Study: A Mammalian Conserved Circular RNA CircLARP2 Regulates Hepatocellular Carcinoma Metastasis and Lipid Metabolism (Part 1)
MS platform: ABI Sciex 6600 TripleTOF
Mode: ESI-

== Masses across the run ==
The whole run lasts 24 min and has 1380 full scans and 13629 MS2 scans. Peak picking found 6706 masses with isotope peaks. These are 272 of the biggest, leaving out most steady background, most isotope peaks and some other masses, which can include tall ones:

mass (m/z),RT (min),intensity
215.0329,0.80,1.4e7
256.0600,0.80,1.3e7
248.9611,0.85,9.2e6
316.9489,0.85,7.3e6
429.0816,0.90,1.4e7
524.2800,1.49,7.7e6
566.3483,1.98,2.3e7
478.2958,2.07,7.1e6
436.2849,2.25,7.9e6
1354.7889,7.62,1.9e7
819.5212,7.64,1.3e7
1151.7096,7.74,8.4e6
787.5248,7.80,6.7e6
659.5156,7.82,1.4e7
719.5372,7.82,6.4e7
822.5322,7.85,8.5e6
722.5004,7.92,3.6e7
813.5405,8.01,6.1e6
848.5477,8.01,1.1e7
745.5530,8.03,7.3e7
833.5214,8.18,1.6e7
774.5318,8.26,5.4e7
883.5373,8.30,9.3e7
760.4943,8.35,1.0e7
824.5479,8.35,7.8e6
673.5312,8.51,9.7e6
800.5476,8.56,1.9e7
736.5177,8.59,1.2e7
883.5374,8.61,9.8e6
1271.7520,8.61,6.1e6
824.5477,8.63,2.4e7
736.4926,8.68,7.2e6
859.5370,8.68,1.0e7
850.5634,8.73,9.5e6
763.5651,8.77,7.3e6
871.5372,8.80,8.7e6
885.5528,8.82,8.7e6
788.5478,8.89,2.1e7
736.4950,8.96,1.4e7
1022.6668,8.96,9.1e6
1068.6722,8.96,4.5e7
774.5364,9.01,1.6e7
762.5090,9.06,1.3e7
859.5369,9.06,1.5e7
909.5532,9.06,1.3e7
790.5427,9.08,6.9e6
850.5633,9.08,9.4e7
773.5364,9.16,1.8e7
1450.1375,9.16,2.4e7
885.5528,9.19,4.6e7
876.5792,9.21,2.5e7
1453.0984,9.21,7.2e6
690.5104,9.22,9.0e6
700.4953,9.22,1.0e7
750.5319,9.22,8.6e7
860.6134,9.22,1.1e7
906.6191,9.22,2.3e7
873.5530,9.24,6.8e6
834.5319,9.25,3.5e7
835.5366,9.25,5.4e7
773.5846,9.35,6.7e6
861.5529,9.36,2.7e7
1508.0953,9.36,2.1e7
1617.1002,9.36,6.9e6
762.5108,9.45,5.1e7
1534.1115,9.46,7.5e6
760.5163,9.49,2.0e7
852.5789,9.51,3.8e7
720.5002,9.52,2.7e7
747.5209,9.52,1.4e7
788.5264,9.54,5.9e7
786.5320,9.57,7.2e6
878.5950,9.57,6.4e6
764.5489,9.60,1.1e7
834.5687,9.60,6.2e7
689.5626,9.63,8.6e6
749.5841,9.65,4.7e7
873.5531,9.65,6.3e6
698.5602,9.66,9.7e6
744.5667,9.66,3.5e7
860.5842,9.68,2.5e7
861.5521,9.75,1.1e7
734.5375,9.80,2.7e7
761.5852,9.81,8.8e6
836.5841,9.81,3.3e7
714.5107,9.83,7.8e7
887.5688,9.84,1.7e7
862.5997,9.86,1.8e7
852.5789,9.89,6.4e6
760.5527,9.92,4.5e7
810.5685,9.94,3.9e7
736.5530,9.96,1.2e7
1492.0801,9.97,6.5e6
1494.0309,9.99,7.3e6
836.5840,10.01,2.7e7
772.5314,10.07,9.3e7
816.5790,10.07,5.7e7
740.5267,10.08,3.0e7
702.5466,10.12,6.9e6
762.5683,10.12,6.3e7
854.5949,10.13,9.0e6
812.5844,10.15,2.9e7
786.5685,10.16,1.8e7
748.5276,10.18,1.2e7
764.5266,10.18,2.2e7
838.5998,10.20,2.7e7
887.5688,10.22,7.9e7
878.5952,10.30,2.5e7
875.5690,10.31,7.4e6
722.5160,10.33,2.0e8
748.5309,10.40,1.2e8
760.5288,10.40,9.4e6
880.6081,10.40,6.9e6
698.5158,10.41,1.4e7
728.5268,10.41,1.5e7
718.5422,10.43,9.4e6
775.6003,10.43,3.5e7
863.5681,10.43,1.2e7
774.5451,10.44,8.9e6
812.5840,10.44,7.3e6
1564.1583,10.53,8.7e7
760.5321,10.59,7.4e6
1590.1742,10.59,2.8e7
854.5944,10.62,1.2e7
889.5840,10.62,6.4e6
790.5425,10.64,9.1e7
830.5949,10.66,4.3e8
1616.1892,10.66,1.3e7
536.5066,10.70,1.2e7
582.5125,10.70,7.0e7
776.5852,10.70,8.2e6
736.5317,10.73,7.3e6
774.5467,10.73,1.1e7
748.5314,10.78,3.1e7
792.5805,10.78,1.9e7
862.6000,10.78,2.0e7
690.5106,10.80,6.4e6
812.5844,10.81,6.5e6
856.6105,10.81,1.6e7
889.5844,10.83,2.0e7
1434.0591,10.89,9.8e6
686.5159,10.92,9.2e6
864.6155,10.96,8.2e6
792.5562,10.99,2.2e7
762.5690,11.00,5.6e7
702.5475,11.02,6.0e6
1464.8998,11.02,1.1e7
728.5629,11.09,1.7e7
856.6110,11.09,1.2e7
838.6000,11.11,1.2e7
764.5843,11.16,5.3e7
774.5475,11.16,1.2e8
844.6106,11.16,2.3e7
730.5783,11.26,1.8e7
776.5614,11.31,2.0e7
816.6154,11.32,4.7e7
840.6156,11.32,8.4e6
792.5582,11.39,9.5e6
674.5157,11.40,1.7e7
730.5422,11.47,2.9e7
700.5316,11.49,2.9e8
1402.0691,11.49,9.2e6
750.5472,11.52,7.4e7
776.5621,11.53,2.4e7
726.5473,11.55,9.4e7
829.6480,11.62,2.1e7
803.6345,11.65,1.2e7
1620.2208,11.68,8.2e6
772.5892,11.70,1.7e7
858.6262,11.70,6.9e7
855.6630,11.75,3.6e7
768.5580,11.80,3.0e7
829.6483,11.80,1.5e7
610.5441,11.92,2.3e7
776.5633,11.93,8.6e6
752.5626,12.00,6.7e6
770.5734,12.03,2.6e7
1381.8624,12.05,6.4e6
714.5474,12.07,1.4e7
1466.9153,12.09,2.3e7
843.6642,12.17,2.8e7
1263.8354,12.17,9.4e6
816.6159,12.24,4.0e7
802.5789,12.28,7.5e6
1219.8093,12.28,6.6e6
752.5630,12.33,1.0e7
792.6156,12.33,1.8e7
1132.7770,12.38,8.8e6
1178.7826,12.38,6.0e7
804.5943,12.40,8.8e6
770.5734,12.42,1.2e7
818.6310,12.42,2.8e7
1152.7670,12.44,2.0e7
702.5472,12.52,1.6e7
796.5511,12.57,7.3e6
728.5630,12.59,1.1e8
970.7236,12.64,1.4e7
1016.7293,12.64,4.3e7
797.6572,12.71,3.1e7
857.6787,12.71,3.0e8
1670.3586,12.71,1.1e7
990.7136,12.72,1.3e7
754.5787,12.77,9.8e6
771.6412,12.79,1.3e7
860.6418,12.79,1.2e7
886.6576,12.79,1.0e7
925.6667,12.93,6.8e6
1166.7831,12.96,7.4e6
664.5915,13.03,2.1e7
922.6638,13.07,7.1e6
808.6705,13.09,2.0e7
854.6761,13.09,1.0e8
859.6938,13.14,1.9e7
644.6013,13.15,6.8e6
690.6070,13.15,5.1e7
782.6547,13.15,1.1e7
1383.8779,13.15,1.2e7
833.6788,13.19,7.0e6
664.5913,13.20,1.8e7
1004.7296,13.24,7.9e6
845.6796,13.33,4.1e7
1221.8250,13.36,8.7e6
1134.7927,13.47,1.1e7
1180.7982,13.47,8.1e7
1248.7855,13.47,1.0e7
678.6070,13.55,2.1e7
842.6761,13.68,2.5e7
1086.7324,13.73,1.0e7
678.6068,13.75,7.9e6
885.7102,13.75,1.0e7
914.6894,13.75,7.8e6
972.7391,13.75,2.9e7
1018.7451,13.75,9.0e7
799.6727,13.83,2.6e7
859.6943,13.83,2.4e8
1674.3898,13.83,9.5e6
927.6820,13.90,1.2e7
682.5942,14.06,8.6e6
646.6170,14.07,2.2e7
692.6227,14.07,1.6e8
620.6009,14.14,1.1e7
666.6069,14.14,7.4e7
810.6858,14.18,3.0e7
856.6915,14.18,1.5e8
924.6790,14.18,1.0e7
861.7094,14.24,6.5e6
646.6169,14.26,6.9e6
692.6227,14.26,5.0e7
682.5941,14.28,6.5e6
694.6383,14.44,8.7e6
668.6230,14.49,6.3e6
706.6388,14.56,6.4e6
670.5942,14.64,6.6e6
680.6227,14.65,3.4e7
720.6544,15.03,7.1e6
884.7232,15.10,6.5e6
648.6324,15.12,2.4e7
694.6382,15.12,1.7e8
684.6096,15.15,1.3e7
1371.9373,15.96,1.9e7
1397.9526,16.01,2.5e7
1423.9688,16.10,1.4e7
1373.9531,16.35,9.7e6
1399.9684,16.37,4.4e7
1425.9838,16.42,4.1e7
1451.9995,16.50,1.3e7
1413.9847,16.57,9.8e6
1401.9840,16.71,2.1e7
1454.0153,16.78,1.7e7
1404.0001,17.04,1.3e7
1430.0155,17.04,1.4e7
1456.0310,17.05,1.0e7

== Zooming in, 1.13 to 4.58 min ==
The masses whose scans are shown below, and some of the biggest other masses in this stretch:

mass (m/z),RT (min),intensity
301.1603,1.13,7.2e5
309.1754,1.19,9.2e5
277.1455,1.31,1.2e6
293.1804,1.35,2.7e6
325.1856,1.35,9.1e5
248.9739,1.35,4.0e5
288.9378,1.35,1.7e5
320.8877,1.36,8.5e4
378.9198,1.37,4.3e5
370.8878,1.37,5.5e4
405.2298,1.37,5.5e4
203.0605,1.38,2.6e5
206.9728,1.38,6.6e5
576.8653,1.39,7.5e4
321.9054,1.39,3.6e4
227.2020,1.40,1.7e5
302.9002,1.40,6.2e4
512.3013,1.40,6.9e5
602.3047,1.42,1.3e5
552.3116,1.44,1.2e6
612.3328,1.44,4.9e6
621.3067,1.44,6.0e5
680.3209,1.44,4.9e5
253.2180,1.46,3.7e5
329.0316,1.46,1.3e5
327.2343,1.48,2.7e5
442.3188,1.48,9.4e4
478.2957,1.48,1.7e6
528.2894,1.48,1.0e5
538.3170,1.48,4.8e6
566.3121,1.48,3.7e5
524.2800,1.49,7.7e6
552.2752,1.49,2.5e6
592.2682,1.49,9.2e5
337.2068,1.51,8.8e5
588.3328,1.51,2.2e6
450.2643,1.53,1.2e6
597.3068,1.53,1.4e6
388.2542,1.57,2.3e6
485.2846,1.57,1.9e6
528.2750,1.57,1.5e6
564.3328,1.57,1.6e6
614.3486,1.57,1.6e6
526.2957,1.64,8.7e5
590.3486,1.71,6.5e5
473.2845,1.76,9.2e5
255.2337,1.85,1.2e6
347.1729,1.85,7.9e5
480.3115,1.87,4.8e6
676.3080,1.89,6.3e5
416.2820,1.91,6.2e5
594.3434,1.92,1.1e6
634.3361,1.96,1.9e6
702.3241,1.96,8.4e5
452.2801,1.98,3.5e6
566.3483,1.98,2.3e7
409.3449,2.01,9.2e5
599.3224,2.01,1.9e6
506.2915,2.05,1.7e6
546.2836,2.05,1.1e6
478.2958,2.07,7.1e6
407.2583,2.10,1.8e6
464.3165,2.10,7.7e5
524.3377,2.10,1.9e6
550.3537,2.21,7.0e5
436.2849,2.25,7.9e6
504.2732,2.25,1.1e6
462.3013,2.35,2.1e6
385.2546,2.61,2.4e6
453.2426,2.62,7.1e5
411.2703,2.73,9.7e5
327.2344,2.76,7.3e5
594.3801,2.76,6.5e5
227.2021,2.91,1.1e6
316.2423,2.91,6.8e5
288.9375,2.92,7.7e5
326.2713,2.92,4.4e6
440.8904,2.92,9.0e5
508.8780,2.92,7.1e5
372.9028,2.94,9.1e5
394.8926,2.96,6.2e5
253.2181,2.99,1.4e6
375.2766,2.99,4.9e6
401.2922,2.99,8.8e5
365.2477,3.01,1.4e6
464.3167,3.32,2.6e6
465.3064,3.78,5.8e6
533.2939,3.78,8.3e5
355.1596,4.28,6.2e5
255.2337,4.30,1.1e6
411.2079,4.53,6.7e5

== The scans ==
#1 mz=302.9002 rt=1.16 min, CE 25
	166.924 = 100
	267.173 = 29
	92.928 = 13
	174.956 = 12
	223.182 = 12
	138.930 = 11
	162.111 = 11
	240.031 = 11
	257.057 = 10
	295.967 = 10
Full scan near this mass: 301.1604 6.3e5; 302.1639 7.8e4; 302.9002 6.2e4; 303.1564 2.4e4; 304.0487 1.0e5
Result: Reads as inorganic or metal-containing ion. A better scan would help confirm this. Confidence 0.78.

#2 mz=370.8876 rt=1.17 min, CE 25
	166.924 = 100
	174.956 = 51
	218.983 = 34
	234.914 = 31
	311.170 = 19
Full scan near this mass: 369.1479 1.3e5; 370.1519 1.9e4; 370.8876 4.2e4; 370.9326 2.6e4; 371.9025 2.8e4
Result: Reads as inorganic or metal-containing ion. Confidence 0.65.

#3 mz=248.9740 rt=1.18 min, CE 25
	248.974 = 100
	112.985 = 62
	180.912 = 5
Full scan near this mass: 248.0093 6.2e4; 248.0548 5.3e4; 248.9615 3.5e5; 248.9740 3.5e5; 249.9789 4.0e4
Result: Reads as inorganic or metal-containing ion. A better scan would help confirm this. Confidence 0.78. The spectrum may be mixed.

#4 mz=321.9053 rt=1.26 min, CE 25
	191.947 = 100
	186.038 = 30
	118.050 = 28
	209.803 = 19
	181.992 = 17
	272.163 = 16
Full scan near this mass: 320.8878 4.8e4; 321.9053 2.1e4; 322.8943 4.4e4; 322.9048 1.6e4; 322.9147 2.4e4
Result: Reads as inorganic or metal-containing ion. Confidence 0.80.

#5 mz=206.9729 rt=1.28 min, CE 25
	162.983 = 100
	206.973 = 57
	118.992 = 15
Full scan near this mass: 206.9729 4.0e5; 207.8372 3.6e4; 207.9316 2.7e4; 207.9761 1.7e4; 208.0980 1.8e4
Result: Reads as inorganic or metal-containing ion. Confidence 0.80.

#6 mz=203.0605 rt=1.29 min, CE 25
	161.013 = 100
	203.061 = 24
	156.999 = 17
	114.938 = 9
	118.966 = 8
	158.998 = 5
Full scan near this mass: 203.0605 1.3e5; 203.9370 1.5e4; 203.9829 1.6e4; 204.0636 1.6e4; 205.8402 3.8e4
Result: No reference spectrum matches. Tentative formulas, best first: C8H12ClN2O2-, score 0.11. Losses from the precursor: C3H6 to 161.013.

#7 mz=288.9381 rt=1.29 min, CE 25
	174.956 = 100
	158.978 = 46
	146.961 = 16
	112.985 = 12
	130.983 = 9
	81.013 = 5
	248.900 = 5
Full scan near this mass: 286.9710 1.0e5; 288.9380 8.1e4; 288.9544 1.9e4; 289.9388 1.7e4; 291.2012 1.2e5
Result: Reads as inorganic or metal-containing ion. Confidence 0.80.

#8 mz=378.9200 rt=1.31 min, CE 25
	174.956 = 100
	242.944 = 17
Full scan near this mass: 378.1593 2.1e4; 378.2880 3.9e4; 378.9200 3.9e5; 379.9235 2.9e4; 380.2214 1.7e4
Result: Reads as inorganic or metal-containing ion. Confidence 0.80.

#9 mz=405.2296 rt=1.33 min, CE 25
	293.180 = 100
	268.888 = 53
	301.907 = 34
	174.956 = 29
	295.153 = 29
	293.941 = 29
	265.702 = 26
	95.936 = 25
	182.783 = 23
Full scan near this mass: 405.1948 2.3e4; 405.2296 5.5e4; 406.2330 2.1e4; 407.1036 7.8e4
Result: Tentative composition C23H33O6-. Some main peaks are unassigned, so the spectrum may be mixed.

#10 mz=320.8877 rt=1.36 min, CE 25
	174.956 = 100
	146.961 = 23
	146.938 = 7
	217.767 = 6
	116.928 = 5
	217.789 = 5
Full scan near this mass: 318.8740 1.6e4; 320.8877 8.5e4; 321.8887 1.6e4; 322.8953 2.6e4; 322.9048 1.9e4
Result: Reads as inorganic or metal-containing ion. Confidence 0.80.

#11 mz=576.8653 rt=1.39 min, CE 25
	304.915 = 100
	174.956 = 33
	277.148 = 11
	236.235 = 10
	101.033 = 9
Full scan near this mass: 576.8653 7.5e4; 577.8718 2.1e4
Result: Reads as inorganic or metal-containing ion. Confidence 0.65.

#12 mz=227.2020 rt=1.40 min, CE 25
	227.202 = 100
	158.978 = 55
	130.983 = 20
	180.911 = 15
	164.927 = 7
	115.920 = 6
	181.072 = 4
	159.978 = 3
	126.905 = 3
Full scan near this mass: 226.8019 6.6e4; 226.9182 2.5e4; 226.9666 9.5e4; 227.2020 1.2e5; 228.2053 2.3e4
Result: The ion is C14H27O2-. May be an in-source fragment. The spectrum may be mixed.

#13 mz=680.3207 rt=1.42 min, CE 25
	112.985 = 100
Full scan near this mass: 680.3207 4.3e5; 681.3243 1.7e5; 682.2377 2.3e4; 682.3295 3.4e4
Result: Tentative composition C32H52NNaO11P-. This ion alone may not settle the call.

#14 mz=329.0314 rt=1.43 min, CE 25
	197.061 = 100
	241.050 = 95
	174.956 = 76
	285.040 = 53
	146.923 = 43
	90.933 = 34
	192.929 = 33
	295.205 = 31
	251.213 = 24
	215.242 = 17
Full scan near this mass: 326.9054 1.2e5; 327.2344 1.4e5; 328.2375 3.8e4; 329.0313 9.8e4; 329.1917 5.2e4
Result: Ion C16H9O8-, likely [M-H]- of C16H10O8; structure open. Some main peaks are unassigned, so the spectrum may be mixed.

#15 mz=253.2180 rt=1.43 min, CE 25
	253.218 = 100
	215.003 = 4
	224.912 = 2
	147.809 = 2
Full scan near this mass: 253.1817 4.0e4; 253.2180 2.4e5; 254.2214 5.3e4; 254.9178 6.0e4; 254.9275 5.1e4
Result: Tentative composition C16H29O2-.

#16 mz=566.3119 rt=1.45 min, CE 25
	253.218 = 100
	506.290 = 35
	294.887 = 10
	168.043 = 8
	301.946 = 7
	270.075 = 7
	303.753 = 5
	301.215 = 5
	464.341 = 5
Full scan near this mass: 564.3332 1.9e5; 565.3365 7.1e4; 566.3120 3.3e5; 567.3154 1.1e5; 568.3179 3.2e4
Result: Ion C26H49NO10P-, likely [M+HCOO]- of C25H48NO8P; structure open. Confidence 0.98. Likely class: Glycerophospholipids.
Peaks:
- 168.043 = C4H11NO4P-
- 253.218 = C16H29O2-
- 506.290 = C24H45NO8P-
Chance of each structure for C25H48NO8P [M+HCOO]-:
- CCCCCCC=CCCCCCCCC(=O)OCC(COP(=O)([O-])OCC[N+](C)(C)C)OC=O (in silico), p=0.05
- CCCCCCC=CCCCCCCCC(=O)OC(COC=O)COP(=O)([O-])OCC[N+](C)(C)C (in silico), p=0.05
- none of these, p=0.90

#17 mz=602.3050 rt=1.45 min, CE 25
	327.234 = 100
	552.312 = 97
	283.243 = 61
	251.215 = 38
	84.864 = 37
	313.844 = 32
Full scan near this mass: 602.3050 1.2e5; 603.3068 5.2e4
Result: A weak lead: LPC 22:6, C30H50NO7P, [M+Cl]-.

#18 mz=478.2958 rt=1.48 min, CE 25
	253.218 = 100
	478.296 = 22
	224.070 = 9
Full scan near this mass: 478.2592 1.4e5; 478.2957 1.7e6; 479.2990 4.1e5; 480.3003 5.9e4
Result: The ion is C23H45NO7P-. Confidence 0.99. Likely class: Glycerophospholipids.
Peaks:
- 224.070 = C7H15NO5P-
- 253.218 = C16H29O2-
- 478.296 = precursor

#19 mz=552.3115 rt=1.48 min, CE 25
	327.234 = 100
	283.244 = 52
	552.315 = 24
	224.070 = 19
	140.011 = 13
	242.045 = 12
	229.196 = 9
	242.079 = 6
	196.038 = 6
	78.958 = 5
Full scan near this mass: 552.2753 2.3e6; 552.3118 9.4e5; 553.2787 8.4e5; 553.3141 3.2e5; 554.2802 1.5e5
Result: A weak lead: LPE 24:6, C29H48NO7P, [M-H]-. Confidence 0.64. The spectrum may be mixed.
Peaks:
- 140.011 = C2H7NO4P-
- 196.038 = C5H11NO5P-
- 224.070 = C7H15NO5P-
- 229.196 = C17H25-
- 242.045 = C6H13NO7P-
- 283.244 = C21H31-
- 327.234 = C22H31O2-
- 552.315 = precursor

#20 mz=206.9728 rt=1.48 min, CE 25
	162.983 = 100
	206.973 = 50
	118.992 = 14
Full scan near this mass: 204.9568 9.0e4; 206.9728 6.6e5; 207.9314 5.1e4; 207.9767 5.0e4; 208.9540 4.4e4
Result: Reads as inorganic or metal-containing ion. A better scan would help confirm this. Confidence 0.78.

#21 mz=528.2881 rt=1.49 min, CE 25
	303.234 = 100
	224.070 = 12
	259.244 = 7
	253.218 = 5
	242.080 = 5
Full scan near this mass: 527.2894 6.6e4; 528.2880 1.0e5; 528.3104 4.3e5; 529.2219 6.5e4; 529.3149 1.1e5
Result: Tentative composition C24H48ClNO7P-. This ion alone may not settle the call. Confidence 0.62. The spectrum may be mixed.
Peaks:
- 253.218 = C16H29O2-
- 259.244 = C19H31-

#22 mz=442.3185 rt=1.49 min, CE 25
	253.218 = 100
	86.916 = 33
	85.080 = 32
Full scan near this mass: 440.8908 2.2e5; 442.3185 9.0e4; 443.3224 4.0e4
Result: Tentative composition C24H44NO6-. Confidence 0.68.
Peaks:
- 253.218 = C16H29O2-

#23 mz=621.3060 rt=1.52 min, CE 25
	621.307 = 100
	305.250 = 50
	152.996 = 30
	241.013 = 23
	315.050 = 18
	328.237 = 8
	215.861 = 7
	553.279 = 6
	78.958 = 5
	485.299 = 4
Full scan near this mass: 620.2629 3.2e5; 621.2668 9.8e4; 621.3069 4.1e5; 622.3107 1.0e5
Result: LPI 20:3, C29H51O12P, [M-H]-; lysophosphatidylinositol by its class-specific fragments. The chain is known only by its carbons and double bonds.
Peaks:
- 152.996 = C3H6O5P-
- 241.013 = C6H10O8P-
- 305.250 = C20H33O2-
- 315.050 = C9H16O10P-
- 553.279 = C25H46O11P-
- 621.307 = precursor

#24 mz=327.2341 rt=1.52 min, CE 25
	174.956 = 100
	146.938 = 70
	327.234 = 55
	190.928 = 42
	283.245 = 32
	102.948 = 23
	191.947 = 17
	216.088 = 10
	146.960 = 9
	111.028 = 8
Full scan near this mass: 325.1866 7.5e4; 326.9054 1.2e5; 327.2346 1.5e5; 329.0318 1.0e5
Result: The ion is C22H31O2-. May be an in-source fragment. Some main peaks are unassigned, so the spectrum may be mixed.

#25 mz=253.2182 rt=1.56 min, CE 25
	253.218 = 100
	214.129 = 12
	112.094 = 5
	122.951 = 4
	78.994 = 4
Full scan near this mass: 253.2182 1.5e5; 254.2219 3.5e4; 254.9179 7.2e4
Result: The ion is C16H29O2-.

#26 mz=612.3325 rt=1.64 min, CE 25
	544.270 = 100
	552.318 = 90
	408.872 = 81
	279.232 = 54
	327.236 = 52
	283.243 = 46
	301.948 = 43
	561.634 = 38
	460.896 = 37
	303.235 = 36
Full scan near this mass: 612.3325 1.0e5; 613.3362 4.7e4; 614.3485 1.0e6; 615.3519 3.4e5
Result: Comes out with scan 17, and together they fit one molecule, C30H50NO7P, as [M+Cl]- there and [M+HCOO]- here. Probably LPC 22:6, C30H50NO7P, as [M+HCOO]-.

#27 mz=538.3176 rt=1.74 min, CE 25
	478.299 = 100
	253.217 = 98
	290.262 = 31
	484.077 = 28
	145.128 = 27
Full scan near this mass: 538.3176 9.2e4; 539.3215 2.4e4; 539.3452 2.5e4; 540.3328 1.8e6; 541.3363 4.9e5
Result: Tentative composition C25H49NO9P-.

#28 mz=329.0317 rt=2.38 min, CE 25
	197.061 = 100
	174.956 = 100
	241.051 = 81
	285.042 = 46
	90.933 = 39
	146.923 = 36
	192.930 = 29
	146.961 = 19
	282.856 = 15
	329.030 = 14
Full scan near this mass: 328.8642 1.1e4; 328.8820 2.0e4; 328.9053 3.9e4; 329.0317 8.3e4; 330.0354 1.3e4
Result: Ion C16H9O8-, likely [M-H]- of C16H10O8; structure open. Some main peaks are unassigned, so the spectrum may be mixed.

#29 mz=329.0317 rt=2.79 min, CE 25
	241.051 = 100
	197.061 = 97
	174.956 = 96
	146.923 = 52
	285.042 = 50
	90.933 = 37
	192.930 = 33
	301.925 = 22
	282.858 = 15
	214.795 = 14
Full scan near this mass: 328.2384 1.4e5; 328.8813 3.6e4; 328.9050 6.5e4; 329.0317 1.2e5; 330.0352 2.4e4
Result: Ion C16H9O8-, likely [M-H]- of C16H10O8; structure open. Some main peaks are unassigned, so the spectrum may be mixed. The spectrum may be mixed.

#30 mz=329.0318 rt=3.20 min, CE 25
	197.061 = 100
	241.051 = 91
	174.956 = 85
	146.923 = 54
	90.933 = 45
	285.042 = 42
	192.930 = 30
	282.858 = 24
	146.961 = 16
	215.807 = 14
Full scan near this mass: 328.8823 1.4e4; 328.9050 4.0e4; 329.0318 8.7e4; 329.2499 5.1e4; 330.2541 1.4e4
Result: Ion C16H9O8-, likely [M-H]- of C16H10O8; structure open. The spectrum may be mixed.

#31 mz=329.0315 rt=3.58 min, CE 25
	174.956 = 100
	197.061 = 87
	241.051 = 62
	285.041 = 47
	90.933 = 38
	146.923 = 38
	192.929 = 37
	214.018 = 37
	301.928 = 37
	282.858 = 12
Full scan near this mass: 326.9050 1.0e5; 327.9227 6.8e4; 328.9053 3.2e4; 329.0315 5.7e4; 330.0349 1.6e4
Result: Ion C16H9O8-, likely [M-H]- of C16H10O8; structure open. Some main peaks are unassigned, so the spectrum may be mixed.

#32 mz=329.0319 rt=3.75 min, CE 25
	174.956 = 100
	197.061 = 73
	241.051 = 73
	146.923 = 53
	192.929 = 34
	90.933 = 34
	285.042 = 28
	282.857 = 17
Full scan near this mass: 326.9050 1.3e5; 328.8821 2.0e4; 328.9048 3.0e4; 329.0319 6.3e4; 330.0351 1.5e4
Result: Ion C16H9O8-, likely [M-H]- of C16H10O8; structure open. Some main peaks are unassigned, so the spectrum may be mixed.

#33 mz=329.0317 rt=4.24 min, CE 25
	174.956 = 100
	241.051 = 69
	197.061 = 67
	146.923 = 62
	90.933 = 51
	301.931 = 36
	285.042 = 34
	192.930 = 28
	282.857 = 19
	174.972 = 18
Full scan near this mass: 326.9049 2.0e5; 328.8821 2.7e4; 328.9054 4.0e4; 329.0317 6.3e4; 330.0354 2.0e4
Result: Ion C16H9O8-, likely [M-H]- of C16H10O8; structure open. Some main peaks are unassigned, so the spectrum may be mixed. The spectrum may be mixed.

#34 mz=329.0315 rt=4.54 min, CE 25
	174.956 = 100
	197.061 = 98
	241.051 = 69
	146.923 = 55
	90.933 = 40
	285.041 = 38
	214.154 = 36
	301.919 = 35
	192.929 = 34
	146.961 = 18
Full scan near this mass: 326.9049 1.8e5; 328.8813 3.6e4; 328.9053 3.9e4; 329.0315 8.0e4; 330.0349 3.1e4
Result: Ion C16H9O8-, likely [M-H]- of C16H10O8; structure open. Some main peaks are unassigned, so the spectrum may be mixed.

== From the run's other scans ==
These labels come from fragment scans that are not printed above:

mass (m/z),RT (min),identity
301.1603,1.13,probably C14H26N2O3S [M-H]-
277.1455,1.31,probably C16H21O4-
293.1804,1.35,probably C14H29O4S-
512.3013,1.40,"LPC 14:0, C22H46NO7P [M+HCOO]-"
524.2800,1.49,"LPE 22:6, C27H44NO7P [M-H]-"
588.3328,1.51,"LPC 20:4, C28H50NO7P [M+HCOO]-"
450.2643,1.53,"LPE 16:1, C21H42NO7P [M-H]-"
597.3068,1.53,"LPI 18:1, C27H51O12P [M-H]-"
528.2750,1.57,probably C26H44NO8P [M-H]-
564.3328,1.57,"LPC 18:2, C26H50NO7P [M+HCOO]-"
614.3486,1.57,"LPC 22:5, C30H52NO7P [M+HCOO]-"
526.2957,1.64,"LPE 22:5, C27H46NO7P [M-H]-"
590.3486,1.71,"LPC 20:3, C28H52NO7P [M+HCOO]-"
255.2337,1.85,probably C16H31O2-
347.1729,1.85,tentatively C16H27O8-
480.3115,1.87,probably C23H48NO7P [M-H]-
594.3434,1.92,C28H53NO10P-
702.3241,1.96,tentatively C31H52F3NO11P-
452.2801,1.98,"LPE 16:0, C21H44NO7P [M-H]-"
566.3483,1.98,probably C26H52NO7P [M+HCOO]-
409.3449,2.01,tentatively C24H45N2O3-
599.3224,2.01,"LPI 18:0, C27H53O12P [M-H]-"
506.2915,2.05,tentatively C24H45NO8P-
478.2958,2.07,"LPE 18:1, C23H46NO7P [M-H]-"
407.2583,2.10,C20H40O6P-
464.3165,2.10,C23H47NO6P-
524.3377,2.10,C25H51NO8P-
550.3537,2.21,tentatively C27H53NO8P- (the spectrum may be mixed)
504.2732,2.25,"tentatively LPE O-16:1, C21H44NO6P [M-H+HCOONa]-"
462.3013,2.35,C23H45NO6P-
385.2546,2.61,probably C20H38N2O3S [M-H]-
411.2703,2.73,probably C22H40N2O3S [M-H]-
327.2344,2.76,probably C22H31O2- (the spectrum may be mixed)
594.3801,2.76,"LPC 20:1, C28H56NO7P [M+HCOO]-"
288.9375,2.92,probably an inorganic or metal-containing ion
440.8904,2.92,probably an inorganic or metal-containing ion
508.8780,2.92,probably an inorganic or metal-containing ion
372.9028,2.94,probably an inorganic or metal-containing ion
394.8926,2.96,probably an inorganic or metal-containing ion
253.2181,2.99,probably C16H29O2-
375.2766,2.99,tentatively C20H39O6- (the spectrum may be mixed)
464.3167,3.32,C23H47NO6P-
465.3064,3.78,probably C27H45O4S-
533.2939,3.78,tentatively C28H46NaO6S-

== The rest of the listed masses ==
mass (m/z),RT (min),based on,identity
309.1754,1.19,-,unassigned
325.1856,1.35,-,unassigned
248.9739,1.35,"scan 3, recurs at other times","probably an inorganic or metal-containing ion (perhaps background, or a peak's tail)"
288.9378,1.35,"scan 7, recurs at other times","probably an inorganic or metal-containing ion (perhaps background, or a peak's tail)"
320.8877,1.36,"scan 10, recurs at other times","probably an inorganic or metal-containing ion (perhaps background, or a peak's tail)"
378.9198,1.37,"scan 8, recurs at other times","probably an inorganic or metal-containing ion (perhaps background, or a peak's tail)"
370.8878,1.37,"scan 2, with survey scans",probably an isotope peak of 368.8909
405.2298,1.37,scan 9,tentatively C23H33O6- (the spectrum may be mixed)
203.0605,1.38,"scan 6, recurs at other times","unassigned (perhaps background, or a peak's tail)"
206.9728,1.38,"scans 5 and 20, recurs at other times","probably an inorganic or metal-containing ion (perhaps background, or a peak's tail)"
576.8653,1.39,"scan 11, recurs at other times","probably an inorganic or metal-containing ion (perhaps background, or a peak's tail)"
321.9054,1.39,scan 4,probably an inorganic or metal-containing ion
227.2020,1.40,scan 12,probably C14H27O2- (the spectrum may be mixed)
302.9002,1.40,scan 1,probably an inorganic or metal-containing ion
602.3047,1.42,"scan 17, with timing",probably [M+Cl]- of the molecule that gives 612.3328 (likely LPC 22:6)
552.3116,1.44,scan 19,"tentatively LPE 24:6, C29H48NO7P [M-H]- (the spectrum may be mixed)"
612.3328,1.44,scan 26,"likely LPC 22:6, C30H50NO7P [M+HCOO]-"
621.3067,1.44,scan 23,"LPI 20:3, C29H51O12P [M-H]-"
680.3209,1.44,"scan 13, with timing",probably [M+HCOO+HCOONa]- of the molecule that gives 612.3328 (likely LPC 22:6)
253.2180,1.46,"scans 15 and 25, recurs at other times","tentatively C16H29O2- (perhaps background, or a peak's tail)"
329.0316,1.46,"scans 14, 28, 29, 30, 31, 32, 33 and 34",probably C16H10O8 [M-H]- (the spectrum may be mixed)
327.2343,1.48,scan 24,probably C22H31O2- (the spectrum may be mixed)
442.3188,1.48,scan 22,tentatively C24H44NO6-
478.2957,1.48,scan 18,C23H45NO7P-
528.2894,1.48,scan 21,tentatively C24H48ClNO7P- (the spectrum may be mixed)
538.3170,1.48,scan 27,tentatively C25H49NO9P-
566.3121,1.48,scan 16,probably C25H48NO8P [M+HCOO]-
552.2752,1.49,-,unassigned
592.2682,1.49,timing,probably [M-H+HCOONa]- of the molecule that gives 524.2800 (LPE 22:6)
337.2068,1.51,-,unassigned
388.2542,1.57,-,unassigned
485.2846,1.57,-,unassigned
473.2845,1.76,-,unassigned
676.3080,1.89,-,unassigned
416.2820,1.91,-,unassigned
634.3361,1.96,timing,probably [M+HCOO+HCOONa]- of the molecule that gives 566.3483 (C26H52NO7P)
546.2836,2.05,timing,probably [M-H+HCOONa]- of the molecule that gives 478.2958 (LPE 18:1)
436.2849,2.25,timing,probably [M-H]- of the molecule that gives 504.2732 (tentatively LPE O-16:1)
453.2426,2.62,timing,probably [M-H+HCOONa]- of the molecule that gives 385.2546 (C20H38N2O3S)
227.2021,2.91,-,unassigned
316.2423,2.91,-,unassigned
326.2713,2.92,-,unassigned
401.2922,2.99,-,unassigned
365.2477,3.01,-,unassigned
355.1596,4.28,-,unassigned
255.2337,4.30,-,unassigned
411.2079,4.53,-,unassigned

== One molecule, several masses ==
- At 1.44 min, 3 masses probably come from one molecule, likely LPC 22:6 (C30H50NO7P): 612.3328 [M+HCOO]-, 602.3047 [M+Cl]- and 680.3209 [M+HCOO+HCOONa]-.
- At 1.49 min, 2 masses probably come from one molecule, LPE 22:6 (C27H44NO7P): 524.2800 [M-H]- and 592.2682 [M-H+HCOONa]-.
- At 1.98 min, 2 masses probably come from one molecule, C26H52NO7P: 566.3483 [M+HCOO]- and 634.3361 [M+HCOO+HCOONa]-.
- At 2.07 min, 2 masses probably come from one molecule, LPE 18:1 (C23H46NO7P): 478.2958 [M-H]- and 546.2836 [M-H+HCOONa]-.
- At 2.25 min, 2 masses probably come from one molecule, tentatively LPE O-16:1 (C21H44NO6P): 504.2732 [M-H+HCOONa]- and 436.2849 [M-H]-.
- At 2.61 min, 2 masses probably come from one molecule, C20H38N2O3S: 385.2546 [M-H]- and 453.2426 [M-H+HCOONa]-.